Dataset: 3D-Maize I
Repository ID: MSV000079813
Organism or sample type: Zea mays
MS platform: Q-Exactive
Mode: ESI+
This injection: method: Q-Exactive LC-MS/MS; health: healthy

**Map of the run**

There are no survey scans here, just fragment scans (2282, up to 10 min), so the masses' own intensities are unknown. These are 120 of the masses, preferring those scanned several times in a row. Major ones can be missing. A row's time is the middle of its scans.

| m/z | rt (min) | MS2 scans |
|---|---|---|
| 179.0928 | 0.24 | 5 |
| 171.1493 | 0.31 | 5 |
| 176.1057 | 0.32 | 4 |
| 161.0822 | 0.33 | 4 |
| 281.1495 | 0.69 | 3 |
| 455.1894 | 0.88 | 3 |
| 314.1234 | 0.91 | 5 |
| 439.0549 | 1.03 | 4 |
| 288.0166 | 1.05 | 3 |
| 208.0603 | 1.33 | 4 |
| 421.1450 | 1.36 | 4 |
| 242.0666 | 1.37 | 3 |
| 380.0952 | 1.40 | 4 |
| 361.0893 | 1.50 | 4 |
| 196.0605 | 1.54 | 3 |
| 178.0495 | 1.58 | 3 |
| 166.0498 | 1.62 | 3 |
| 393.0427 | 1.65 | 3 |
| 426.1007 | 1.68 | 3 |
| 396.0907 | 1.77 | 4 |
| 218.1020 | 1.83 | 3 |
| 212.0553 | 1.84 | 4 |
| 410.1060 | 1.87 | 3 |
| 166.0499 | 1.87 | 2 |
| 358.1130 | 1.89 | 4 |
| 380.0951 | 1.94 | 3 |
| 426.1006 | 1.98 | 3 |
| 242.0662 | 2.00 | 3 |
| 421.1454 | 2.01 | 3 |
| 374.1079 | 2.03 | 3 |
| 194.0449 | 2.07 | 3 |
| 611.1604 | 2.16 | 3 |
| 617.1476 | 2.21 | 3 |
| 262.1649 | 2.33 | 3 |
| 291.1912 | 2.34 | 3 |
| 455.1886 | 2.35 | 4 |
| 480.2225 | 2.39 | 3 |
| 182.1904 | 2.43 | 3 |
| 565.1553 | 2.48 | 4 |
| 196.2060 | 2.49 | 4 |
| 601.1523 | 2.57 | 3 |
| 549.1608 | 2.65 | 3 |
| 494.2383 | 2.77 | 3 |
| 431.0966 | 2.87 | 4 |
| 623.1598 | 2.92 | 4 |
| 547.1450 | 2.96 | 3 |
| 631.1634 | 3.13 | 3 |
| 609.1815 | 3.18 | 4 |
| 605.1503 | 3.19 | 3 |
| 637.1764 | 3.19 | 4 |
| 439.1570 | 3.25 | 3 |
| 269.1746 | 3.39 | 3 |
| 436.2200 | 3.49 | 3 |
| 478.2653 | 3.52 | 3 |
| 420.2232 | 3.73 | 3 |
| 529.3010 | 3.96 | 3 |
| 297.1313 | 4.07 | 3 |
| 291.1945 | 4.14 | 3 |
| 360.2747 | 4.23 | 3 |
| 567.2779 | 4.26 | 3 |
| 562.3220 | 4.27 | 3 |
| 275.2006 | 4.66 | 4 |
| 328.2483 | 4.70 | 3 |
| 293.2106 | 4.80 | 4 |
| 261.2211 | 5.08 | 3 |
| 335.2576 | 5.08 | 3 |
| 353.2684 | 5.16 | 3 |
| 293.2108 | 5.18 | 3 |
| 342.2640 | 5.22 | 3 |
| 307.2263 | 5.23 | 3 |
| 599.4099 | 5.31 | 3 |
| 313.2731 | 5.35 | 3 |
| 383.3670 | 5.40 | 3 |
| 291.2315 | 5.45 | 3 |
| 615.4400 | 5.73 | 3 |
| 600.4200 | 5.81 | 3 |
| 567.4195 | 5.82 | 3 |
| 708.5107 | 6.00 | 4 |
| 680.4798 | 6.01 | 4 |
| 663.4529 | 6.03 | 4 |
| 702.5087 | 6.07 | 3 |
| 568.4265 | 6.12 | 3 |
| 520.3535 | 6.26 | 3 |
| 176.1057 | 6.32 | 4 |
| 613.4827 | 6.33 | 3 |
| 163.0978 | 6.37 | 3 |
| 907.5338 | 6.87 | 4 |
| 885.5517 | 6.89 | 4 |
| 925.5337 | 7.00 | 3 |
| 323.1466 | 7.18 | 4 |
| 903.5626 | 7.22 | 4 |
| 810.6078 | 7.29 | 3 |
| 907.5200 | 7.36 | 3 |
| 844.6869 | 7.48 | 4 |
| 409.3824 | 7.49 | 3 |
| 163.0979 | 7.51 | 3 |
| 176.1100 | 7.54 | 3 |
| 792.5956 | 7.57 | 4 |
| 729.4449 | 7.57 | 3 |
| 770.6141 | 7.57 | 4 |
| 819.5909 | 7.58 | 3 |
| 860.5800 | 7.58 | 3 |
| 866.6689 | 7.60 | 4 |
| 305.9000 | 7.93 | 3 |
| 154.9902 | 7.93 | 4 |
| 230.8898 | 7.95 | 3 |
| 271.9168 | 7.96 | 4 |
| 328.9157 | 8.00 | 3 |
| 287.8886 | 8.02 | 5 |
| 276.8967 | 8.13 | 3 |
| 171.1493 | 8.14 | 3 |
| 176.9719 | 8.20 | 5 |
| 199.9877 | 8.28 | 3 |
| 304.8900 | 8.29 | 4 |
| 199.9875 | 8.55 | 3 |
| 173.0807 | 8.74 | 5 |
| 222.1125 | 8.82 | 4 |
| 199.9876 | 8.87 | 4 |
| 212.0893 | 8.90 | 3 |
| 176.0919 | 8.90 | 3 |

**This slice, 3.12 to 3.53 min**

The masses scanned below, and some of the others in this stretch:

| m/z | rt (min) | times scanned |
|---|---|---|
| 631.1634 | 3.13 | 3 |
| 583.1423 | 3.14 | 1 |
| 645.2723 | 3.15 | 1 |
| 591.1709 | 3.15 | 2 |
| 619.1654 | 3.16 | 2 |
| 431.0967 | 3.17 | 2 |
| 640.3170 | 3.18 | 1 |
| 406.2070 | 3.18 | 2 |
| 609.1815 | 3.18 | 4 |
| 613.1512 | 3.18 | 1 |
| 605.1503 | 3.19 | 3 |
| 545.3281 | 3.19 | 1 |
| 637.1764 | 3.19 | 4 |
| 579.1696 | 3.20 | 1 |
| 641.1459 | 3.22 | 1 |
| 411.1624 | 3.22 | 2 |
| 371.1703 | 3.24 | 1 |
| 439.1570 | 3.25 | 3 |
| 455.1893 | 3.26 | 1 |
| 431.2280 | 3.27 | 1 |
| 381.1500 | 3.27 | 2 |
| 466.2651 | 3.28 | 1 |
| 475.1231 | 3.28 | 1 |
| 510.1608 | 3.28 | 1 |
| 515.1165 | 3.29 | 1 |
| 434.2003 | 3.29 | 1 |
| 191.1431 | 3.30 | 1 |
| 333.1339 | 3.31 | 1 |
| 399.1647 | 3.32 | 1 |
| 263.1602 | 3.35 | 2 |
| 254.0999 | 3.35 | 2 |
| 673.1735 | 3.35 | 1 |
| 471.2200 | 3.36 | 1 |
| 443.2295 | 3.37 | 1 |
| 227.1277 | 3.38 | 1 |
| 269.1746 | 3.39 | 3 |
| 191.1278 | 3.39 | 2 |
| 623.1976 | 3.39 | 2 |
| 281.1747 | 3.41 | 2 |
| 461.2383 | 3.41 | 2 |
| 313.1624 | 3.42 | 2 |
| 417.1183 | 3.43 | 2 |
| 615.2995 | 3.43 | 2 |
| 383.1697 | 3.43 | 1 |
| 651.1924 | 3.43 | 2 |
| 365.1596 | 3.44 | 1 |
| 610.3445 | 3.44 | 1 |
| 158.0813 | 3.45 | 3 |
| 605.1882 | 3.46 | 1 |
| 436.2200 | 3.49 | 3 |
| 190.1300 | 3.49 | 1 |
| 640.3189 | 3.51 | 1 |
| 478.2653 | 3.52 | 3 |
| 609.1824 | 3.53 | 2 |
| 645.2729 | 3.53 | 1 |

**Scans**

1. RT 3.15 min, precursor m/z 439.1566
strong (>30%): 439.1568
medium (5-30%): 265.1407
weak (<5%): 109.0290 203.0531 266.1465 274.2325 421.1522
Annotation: Tentative composition C19H28NaO10+.
Peaks: m/z 439.1568 precursor | m/z 265.1407 C13H22NaO4+ | m/z 203.0531 C6H12NaO6+ | m/z 109.0290 C6H5O2+

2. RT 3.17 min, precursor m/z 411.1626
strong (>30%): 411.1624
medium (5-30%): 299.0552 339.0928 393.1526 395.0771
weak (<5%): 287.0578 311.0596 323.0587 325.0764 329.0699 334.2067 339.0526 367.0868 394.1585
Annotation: Ion formula C18H28NaO9+; adduct and structure open. Another ion of the same compound would help confirm this.

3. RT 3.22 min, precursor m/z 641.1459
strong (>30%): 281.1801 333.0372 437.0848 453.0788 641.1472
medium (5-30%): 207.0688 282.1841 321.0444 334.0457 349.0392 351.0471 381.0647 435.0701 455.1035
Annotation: Likely formula C29H30O15 ([M+Na]+, ion C29H30NaO15+).
Peaks: m/z 641.1472 precursor | m/z 453.0788 C21H18NaO10+ | m/z 437.0848 C21H18NaO9+ | m/z 381.0647 C11H18NaO13+ | m/z 351.0471 C17H12NaO7+ | m/z 349.0392 C10H14NaO12+ | m/z 334.0457 C17H11NaO6+• | m/z 333.0372 C17H10NaO6+ | m/z 321.0444 C9H14NaO11+

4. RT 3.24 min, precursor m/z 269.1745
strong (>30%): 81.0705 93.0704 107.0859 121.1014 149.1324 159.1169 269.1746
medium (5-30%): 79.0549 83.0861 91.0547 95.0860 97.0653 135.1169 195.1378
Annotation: Ion formula C15H25O4+; adduct and structure open.
Peaks: m/z 269.1746 precursor | m/z 195.1378 C12H19O2+ (loss of C3H6O2) | m/z 159.1169 C12H15+ | m/z 149.1324 C11H17+ | m/z 135.1169 C10H15+ | m/z 107.0859 C8H11+ | m/z 97.0653 C6H9O+ | m/z 95.0860 C7H11+ | m/z 93.0704 C7H9+ | m/z 91.0547 C7H7+ | m/z 83.0861 C6H11+ | m/z 81.0705 C6H9+ | m/z 79.0549 C6H7+

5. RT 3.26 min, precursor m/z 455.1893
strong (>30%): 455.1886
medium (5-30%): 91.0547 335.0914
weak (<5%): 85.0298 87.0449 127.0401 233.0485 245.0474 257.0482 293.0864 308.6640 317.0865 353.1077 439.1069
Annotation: [M+Na]+ of C20H32O10; best candidate, uncertain: 1,4,7,14,17,20-hexaoxacyclohexacosane-8,13,21,26-tetrone, O=C1CCCCC(=O)OCCOCCOC(=O)CCCCC(=O)OCCOCCO1. Likely class: Carboxylic acids and derivatives. Another ion of the same compound would help confirm this.
Peaks: m/z 455.1886 precursor | m/z 293.0864 C11H17O9+ | m/z 127.0401 C6H7O3+ | m/z 91.0547 C7H7+

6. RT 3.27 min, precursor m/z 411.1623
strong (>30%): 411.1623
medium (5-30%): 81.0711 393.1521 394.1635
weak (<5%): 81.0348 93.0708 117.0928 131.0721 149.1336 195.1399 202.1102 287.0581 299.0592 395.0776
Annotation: Likely formula C18H28O9 ([M+Na]+, ion C18H28NaO9+). Another ion of the same compound would help confirm this.
Peaks: m/z 411.1623 precursor | m/z 393.1521 C18H26NaO8+ (loss of H2O) | m/z 149.1336 C11H17+ | m/z 93.0708 C7H9+

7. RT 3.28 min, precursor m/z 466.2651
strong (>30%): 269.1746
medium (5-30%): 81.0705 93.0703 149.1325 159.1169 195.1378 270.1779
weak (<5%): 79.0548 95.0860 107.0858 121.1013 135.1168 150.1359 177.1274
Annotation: Likely formula C21H36O10 ([M+NH4]+, ion C21H40NO10+).
Peaks: m/z 269.1746 C15H25O4+ | m/z 195.1378 C12H19O2+ | m/z 177.1274 C12H17O+ | m/z 159.1169 C12H15+ | m/z 149.1325 C11H17+ | m/z 93.0703 C7H9+ | m/z 81.0705 C6H9+

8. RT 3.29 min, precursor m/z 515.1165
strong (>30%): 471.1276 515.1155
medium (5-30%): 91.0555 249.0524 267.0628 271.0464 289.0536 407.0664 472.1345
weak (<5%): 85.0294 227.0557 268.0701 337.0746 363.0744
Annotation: Likely formula C23H24O12 ([M+Na]+, ion C23H24NaO12+).
Candidates for C23H24O12 [M+Na]+, with the chance of each: O=C(O)CC(=O)OCC1OC(Oc2cccc(O)c2C(=O)OCc2ccccc2)C(O)C(O)C1O (in silico), p=0.16 | something else, p=0.84
Peaks: m/z 515.1155 precursor | m/z 471.1276 C22H24NaO10+ (loss of CO2) | m/z 289.0536 C9H14NaO9+ | m/z 271.0464 C11H11O8+ | m/z 268.0701 C14H13NaO4+• | m/z 267.0628 C14H12NaO4+ | m/z 249.0524 C14H10NaO3+ | m/z 227.0557 C10H11O6+ | m/z 85.0294 C4H5O2+

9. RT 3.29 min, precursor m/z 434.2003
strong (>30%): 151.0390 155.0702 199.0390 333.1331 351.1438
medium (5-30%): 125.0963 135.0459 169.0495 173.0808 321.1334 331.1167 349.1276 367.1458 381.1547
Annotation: Tentative composition C19H32NO10+. Another ion of the same compound would help confirm this.
Peaks: m/z 381.1547 C19H25O8+ (loss of 2 H2O + NH3) | m/z 351.1438 C18H23O7+ | m/z 349.1276 C18H21O7+ | m/z 333.1331 C18H21O6+ | m/z 321.1334 C17H21O6+ | m/z 199.0390 C12H7O3+ | m/z 173.0808 C8H13O4+ | m/z 169.0495 C8H9O4+ | m/z 155.0702 C8H11O3+ | m/z 151.0390 C8H7O3+ | m/z 125.0963 C8H13O+

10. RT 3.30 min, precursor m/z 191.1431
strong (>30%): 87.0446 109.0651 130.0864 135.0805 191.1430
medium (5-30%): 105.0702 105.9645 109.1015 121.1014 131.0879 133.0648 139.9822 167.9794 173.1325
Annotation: Ion formula C13H19O+; adduct and structure open. This scan alone may not settle the call.

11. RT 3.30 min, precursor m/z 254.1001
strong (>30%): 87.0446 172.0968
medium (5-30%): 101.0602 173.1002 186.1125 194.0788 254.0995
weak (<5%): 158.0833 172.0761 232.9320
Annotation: [M+Na]+ of C10H17NO5; best candidate, uncertain: 2-[acetyl(2-acetyloxyethyl)amino]ethyl acetate, CC(=O)OCCN(CCOC(C)=O)C(C)=O. Likely class: Carboxylic acids and derivatives.
Candidates for C10H17NO5 [M+Na]+, with the chance of each: 2-[acetyl(2-acetyloxyethyl)amino]ethyl acetate, CC(=O)OCCN(CCOC(C)=O)C(C)=O, p=0.64 | something else, p=0.36
Peaks: m/z 254.0995 precursor | m/z 194.0788 C8H13NNaO3+ (loss of C2H4O2) | m/z 186.1125 C9H16NO3+ (loss of CHNaO2) | m/z 172.0968 C8H14NO3+ (loss of C2H3NaO2) | m/z 101.0602 C5H9O2+ | m/z 87.0446 C4H7O2+

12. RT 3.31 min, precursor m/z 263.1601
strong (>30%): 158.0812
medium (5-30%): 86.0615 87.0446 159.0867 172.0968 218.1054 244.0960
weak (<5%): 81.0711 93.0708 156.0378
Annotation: Tentative composition C11H23N2O5+.
Candidates, with the chance of each: NCCOCCOCCNC(=O)CCCC(=O)O as [M+H]+, p=0.06 | 2-(butanoylamino)-5-ethoxy-5-oxopentanoic acid, CCCC(=O)NC(CCC(=O)OCC)C(=O)O as [M+NH4]+, p=0.06 | something else, p=0.88
Peaks: m/z 172.0968 C8H14NO3+ (loss of C3H9NO2) | m/z 158.0812 C7H12NO3+ | m/z 87.0446 C4H7O2+

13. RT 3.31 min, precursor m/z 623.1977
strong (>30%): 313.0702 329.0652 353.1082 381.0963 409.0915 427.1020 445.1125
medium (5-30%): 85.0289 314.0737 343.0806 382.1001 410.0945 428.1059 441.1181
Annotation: Likely formula C29H34O15 ([M+H]+, ion C29H35O15+).
Peaks: m/z 445.1125 C22H21O10+ | m/z 441.1181 C23H21O9+ | m/z 427.1020 C22H19O9+ | m/z 381.0963 C21H17O7+ | m/z 353.1082 C13H21O11+ | m/z 343.0806 C18H15O7+ | m/z 329.0652 C17H13O7+ | m/z 313.0702 C17H13O6+ | m/z 85.0289 C4H5O2+

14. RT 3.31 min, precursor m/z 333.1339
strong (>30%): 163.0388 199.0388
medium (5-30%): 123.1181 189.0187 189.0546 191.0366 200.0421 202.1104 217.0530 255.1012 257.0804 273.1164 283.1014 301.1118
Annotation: Tentative composition C18H21O6+.
Peaks: m/z 257.0804 C15H13O4+ (loss of C3H8O2) | m/z 255.1012 C16H15O3+ (loss of C2H6O3) | m/z 199.0388 C12H7O3+ | m/z 189.0546 C11H9O3+ | m/z 163.0388 C9H7O3+ | m/z 123.1181 C9H15+

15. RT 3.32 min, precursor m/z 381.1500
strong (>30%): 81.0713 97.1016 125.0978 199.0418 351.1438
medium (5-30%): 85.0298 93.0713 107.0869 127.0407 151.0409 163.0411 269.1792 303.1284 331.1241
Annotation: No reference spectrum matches. No confident formula. Small ions: 97.1016 C7H13+.

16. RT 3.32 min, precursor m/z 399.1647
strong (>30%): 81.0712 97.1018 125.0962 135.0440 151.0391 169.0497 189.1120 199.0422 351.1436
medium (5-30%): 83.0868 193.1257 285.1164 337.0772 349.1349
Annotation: Tentative composition C19H27O9+.
Peaks: m/z 351.1436 C18H23O7+ (loss of CH4O2) | m/z 189.1120 C9H17O4+ | m/z 169.0497 C8H9O4+ | m/z 151.0391 C8H7O3+ | m/z 135.0440 C8H7O2+ | m/z 125.0962 C8H13O+ | m/z 97.1018 C7H13+

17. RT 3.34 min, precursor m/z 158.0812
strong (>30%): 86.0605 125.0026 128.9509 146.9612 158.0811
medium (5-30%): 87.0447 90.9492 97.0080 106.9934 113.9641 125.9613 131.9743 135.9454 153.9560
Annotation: Ion formula C7H12NO3+; adduct and structure open. Another ion of the same compound would help confirm this. Some main peaks are unassigned, so the spectrum may be mixed.

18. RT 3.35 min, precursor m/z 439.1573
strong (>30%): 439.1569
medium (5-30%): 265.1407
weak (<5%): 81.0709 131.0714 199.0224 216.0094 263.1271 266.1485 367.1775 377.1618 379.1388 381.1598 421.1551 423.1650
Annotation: Tentative composition C19H28NaO10+.
Peaks: m/z 439.1569 precursor | m/z 265.1407 C13H22NaO4+ | m/z 131.0714 C6H11O3+

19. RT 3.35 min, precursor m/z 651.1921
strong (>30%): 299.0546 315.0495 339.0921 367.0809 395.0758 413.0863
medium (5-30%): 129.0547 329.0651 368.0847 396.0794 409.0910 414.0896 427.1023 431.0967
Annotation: Likely formula C30H34O16 ([M+H]+, ion C30H35O16+).
Peaks: m/z 431.0967 C21H19O10+ | m/z 427.1023 C22H19O9+ | m/z 413.0863 C21H17O9+ | m/z 409.0910 C22H17O8+ | m/z 395.0758 C21H15O8+ | m/z 367.0809 C20H15O7+ | m/z 339.0921 C12H19O11+ | m/z 329.0651 C17H13O7+ | m/z 315.0495 C16H11O7+ | m/z 299.0546 C16H11O6+ | m/z 129.0547 C6H9O3+

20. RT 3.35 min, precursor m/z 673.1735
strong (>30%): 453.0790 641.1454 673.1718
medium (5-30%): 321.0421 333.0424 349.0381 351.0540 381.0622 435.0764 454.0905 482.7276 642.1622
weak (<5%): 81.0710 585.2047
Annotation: Appears at about the same time as scan 19, and together they fit one molecule, C30H34O16, as [M+H]+ there and [M+Na]+ here. So this ion is probably C30H34NaO16+.
Peaks: m/z 673.1718 precursor | m/z 454.0905 C23H18O10+• | m/z 453.0790 C21H18NaO10+ | m/z 381.0622 C20H13O8+ | m/z 351.0540 C10H16NaO12+ | m/z 349.0381 C10H14NaO12+ | m/z 333.0424 C10H14NaO11+ | m/z 321.0421 C9H14NaO11+ | m/z 81.0710 C6H9+

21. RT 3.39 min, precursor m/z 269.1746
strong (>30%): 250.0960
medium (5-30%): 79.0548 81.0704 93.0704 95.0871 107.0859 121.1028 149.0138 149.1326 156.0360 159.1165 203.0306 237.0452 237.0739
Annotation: Tentative composition C15H25O4+. Some main peaks are unassigned, so the spectrum may be mixed.

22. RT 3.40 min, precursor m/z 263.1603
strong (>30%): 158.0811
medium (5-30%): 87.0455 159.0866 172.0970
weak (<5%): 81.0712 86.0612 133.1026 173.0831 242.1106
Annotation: Tentative composition C11H23N2O5+.
Candidates, with the chance of each: NCCOCCOCCNC(=O)CCCC(=O)O as [M+H]+, p=0.06 | 2-(butanoylamino)-5-ethoxy-5-oxopentanoic acid, CCCC(=O)NC(CCC(=O)OCC)C(=O)O as [M+NH4]+, p=0.06 | something else, p=0.88
Peaks: m/z 172.0970 C8H14NO3+ (loss of C3H9NO2) | m/z 158.0811 C7H12NO3+

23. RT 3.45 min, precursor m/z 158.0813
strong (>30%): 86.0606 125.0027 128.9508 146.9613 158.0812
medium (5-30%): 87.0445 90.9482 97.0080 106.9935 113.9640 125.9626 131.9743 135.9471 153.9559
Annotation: Ion formula C7H12NO3+; adduct and structure open. Another ion of the same compound would help confirm this. Some main peaks are unassigned, so the spectrum may be mixed.

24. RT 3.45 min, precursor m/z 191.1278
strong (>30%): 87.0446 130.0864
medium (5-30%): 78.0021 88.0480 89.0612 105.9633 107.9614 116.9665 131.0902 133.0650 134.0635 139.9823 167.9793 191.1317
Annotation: Likely formula C9H18O4 ([M+H]+, ion C9H19O4+).

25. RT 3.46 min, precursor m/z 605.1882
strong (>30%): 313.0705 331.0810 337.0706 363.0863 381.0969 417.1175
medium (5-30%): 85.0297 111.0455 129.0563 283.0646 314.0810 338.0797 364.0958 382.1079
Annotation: Likely formula C29H32O14 ([M+H]+, ion C29H33O14+).
Peaks: m/z 417.1175 C21H21O9+ | m/z 381.0969 C21H17O7+ | m/z 364.0958 C21H16O6+• | m/z 363.0863 C21H15O6+ | m/z 338.0797 C19H14O6+• | m/z 337.0706 C19H13O6+ | m/z 331.0810 C17H15O7+ | m/z 313.0705 C17H13O6+

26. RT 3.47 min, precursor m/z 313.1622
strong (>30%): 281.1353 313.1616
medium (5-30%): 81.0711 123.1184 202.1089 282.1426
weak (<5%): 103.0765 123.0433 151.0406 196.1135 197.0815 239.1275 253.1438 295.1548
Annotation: Tentative composition C14H26NaO6+.
Peaks: m/z 313.1616 precursor | m/z 281.1353 C13H22NaO5+ (loss of CH4O) | m/z 253.1438 C14H21O4+ | m/z 239.1275 C13H19O4+ | m/z 103.0765 C5H11O2+

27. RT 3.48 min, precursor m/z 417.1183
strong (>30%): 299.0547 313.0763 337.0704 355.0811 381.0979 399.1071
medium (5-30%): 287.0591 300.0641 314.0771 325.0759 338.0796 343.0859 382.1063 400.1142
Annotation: Tentatively CC1OC(c2c(O)cc(O)c3c(=O)cc(-c4ccc(O)c(O)c4)oc23)CC(O)C1O or a related isomer (C21H20O9, [M+H]+). Likely class: Flavonoids.
Candidates for C21H20O9 [M+H]+, with the chance of each: CC1OC(c2c(O)cc(O)c3c(=O)cc(-c4ccc(O)c(O)c4)oc23)CC(O)C1O, p=0.13 | CC1OC(c2c(O)cc3oc(-c4ccc(O)c(O)c4)cc(=O)c3c2O)CC(O)C1O, p=0.04 | something else, p=0.83
Peaks: m/z 399.1071 C21H19O8+ (loss of H2O) | m/z 382.1063 C21H18O7+• | m/z 381.0979 C21H17O7+ (loss of 2 H2O) | m/z 355.0811 C19H15O7+ (loss of C2H6O2) | m/z 338.0796 C19H14O6+• | m/z 337.0704 C19H13O6+ | m/z 300.0641 C16H12O6+• | m/z 299.0547 C16H11O6+

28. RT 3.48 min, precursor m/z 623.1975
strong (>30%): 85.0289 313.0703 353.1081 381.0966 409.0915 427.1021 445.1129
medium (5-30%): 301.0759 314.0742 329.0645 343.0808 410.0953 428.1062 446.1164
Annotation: Likely formula C29H34O15 ([M+H]+, ion C29H35O15+).
Peaks: m/z 445.1129 C22H21O10+ | m/z 427.1021 C22H19O9+ | m/z 381.0966 C21H17O7+ | m/z 353.1081 C13H21O11+ | m/z 343.0808 C18H15O7+ | m/z 313.0703 C17H13O6+ | m/z 301.0759 C9H17O11+ | m/z 85.0289 C4H5O2+

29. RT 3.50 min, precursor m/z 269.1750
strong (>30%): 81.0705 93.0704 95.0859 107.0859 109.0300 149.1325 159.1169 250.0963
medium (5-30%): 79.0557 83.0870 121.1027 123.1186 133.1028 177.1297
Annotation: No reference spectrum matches. No confident formula. Mass differences fit C6H10O4 to 123.1186. Small ions: 149.1325 C11H17+, 107.0859 C8H11+, 95.0859 C7H11+, 93.0704 C7H9+, 81.0705 C6H9+.

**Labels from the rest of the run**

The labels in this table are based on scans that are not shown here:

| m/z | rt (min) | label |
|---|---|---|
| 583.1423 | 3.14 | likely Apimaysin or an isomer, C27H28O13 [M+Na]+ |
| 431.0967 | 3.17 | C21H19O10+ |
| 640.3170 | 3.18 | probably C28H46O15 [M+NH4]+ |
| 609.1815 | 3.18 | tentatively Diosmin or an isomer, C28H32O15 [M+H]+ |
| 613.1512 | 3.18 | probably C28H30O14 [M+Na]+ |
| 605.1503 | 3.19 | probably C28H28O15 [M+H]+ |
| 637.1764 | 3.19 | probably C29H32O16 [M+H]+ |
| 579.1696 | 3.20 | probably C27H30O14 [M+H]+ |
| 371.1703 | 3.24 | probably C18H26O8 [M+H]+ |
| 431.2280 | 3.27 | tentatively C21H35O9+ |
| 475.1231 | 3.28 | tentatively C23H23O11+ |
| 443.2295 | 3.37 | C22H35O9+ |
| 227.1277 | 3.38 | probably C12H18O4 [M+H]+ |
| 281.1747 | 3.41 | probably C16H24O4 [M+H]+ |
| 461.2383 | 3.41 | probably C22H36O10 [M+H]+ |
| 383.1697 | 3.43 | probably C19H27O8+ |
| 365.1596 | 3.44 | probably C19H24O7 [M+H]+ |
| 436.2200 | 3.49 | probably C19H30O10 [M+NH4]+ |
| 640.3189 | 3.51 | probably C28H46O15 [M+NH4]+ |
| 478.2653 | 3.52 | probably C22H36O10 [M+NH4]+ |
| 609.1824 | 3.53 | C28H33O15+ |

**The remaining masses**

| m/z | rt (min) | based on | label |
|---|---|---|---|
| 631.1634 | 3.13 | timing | probably [M+Na]+ of the molecule that gives 609.1815 (tentatively Diosmin or an isomer) |
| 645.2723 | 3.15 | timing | probably [M+Na]+ of the molecule that gives 640.3170 (C28H46O15) |
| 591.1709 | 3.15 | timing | probably [M+H-H2O]+ of the molecule that gives 609.1815 (tentatively Diosmin or an isomer) |
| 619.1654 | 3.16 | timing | probably [M+H]+ of the molecule that gives 641.1459 (C29H30O15) |
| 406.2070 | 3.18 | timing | probably [M+NH4]+ of the molecule that gives 411.1624 (C18H28O9) |
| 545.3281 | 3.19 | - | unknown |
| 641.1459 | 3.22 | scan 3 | probably C29H30O15 [M+Na]+ |
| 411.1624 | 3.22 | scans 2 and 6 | probably C18H28O9 [M+Na]+ |
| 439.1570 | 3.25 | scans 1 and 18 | tentatively C19H28NaO10+ |
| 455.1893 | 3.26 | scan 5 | tentatively 1,4,7,14,17,20-hexaoxacyclohexacosane-8,13,21,26-tetrone, C20H32O10 [M+Na]+, usually a lab contaminant |
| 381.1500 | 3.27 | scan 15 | unknown |
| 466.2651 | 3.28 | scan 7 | probably C21H36O10 [M+NH4]+ |
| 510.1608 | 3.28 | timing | probably [M+NH4]+ of the molecule that gives 515.1165 (C23H24O12) |
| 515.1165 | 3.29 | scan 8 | probably C23H24O12 [M+Na]+ |
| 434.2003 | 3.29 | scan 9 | tentatively C19H32NO10+ |
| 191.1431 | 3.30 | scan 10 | probably C13H19O+ |
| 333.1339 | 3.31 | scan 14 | tentatively C18H21O6+ |
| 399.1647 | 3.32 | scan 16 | tentatively C19H27O9+ |
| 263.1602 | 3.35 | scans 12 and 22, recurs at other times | tentatively C11H23N2O5+ (perhaps background, or a peak's tail) |
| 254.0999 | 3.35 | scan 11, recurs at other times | tentatively 2-[acetyl(2-acetyloxyethyl)amino]ethyl acetate, C10H17NO5 [M+Na]+, usually a lab contaminant (perhaps background, or a peak's tail) |
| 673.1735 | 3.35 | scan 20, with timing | probably [M+Na]+ of the molecule that gives 651.1924 (C30H34O16) |
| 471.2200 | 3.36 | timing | probably [M+Na]+ of the molecule that gives 466.2651 (C21H36O10) |
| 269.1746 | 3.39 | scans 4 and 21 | C15H25O4+ |
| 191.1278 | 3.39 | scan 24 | probably C9H18O4 [M+H]+ |
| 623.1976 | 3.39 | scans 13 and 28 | probably C29H34O15 [M+H]+ |
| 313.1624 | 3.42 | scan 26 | tentatively C14H26NaO6+ |
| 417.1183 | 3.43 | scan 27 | tentatively CC1OC(c2c(O)cc(O)c3c(=O)cc(-c4ccc(O)c(O)c4)oc23)CC(O)C1O or an isomer, C21H20O9 [M+H]+ |
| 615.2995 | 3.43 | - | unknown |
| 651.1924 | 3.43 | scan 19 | probably C30H34O16 [M+H]+ |
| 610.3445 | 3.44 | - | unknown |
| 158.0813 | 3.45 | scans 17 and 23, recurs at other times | probably C7H12NO3+ (the spectrum may be mixed) (perhaps background, or a peak's tail) |
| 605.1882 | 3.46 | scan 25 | probably C29H32O14 [M+H]+ |
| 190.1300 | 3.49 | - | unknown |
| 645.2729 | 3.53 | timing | probably [M+Na]+ of the molecule that gives 640.3189 (C28H46O15) |

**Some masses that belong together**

- At 3.18 min, 2 masses probably come from one molecule, C28H46O15: 640.3170 [M+NH4]+ and 645.2723 [M+Na]+.
- At 3.18 min, 3 masses probably come from one molecule, tentatively Diosmin or an isomer (C28H32O15): 609.1815 [M+H]+, 631.1634 [M+Na]+ and 591.1709 [M+H-H2O]+.
- At 3.22 min, 2 masses probably come from one molecule, C29H30O15: 641.1459 [M+Na]+ and 619.1654 [M+H]+.
- At 3.22 min, 2 masses probably come from one molecule, C18H28O9: 411.1624 [M+Na]+ and 406.2070 [M+NH4]+.
- At 3.28 min, 2 masses probably come from one molecule, C21H36O10: 466.2651 [M+NH4]+ and 471.2200 [M+Na]+.
- At 3.29 min, 2 masses probably come from one molecule, C23H24O12: 515.1165 [M+Na]+ and 510.1608 [M+NH4]+.
- At 3.43 min, 2 masses probably come from one molecule, C30H34O16: 651.1924 [M+H]+ and 673.1735 [M+Na]+.
- At 3.51 min, 2 masses probably come from one molecule, C28H46O15: 640.3189 [M+NH4]+ and 645.2729 [M+Na]+.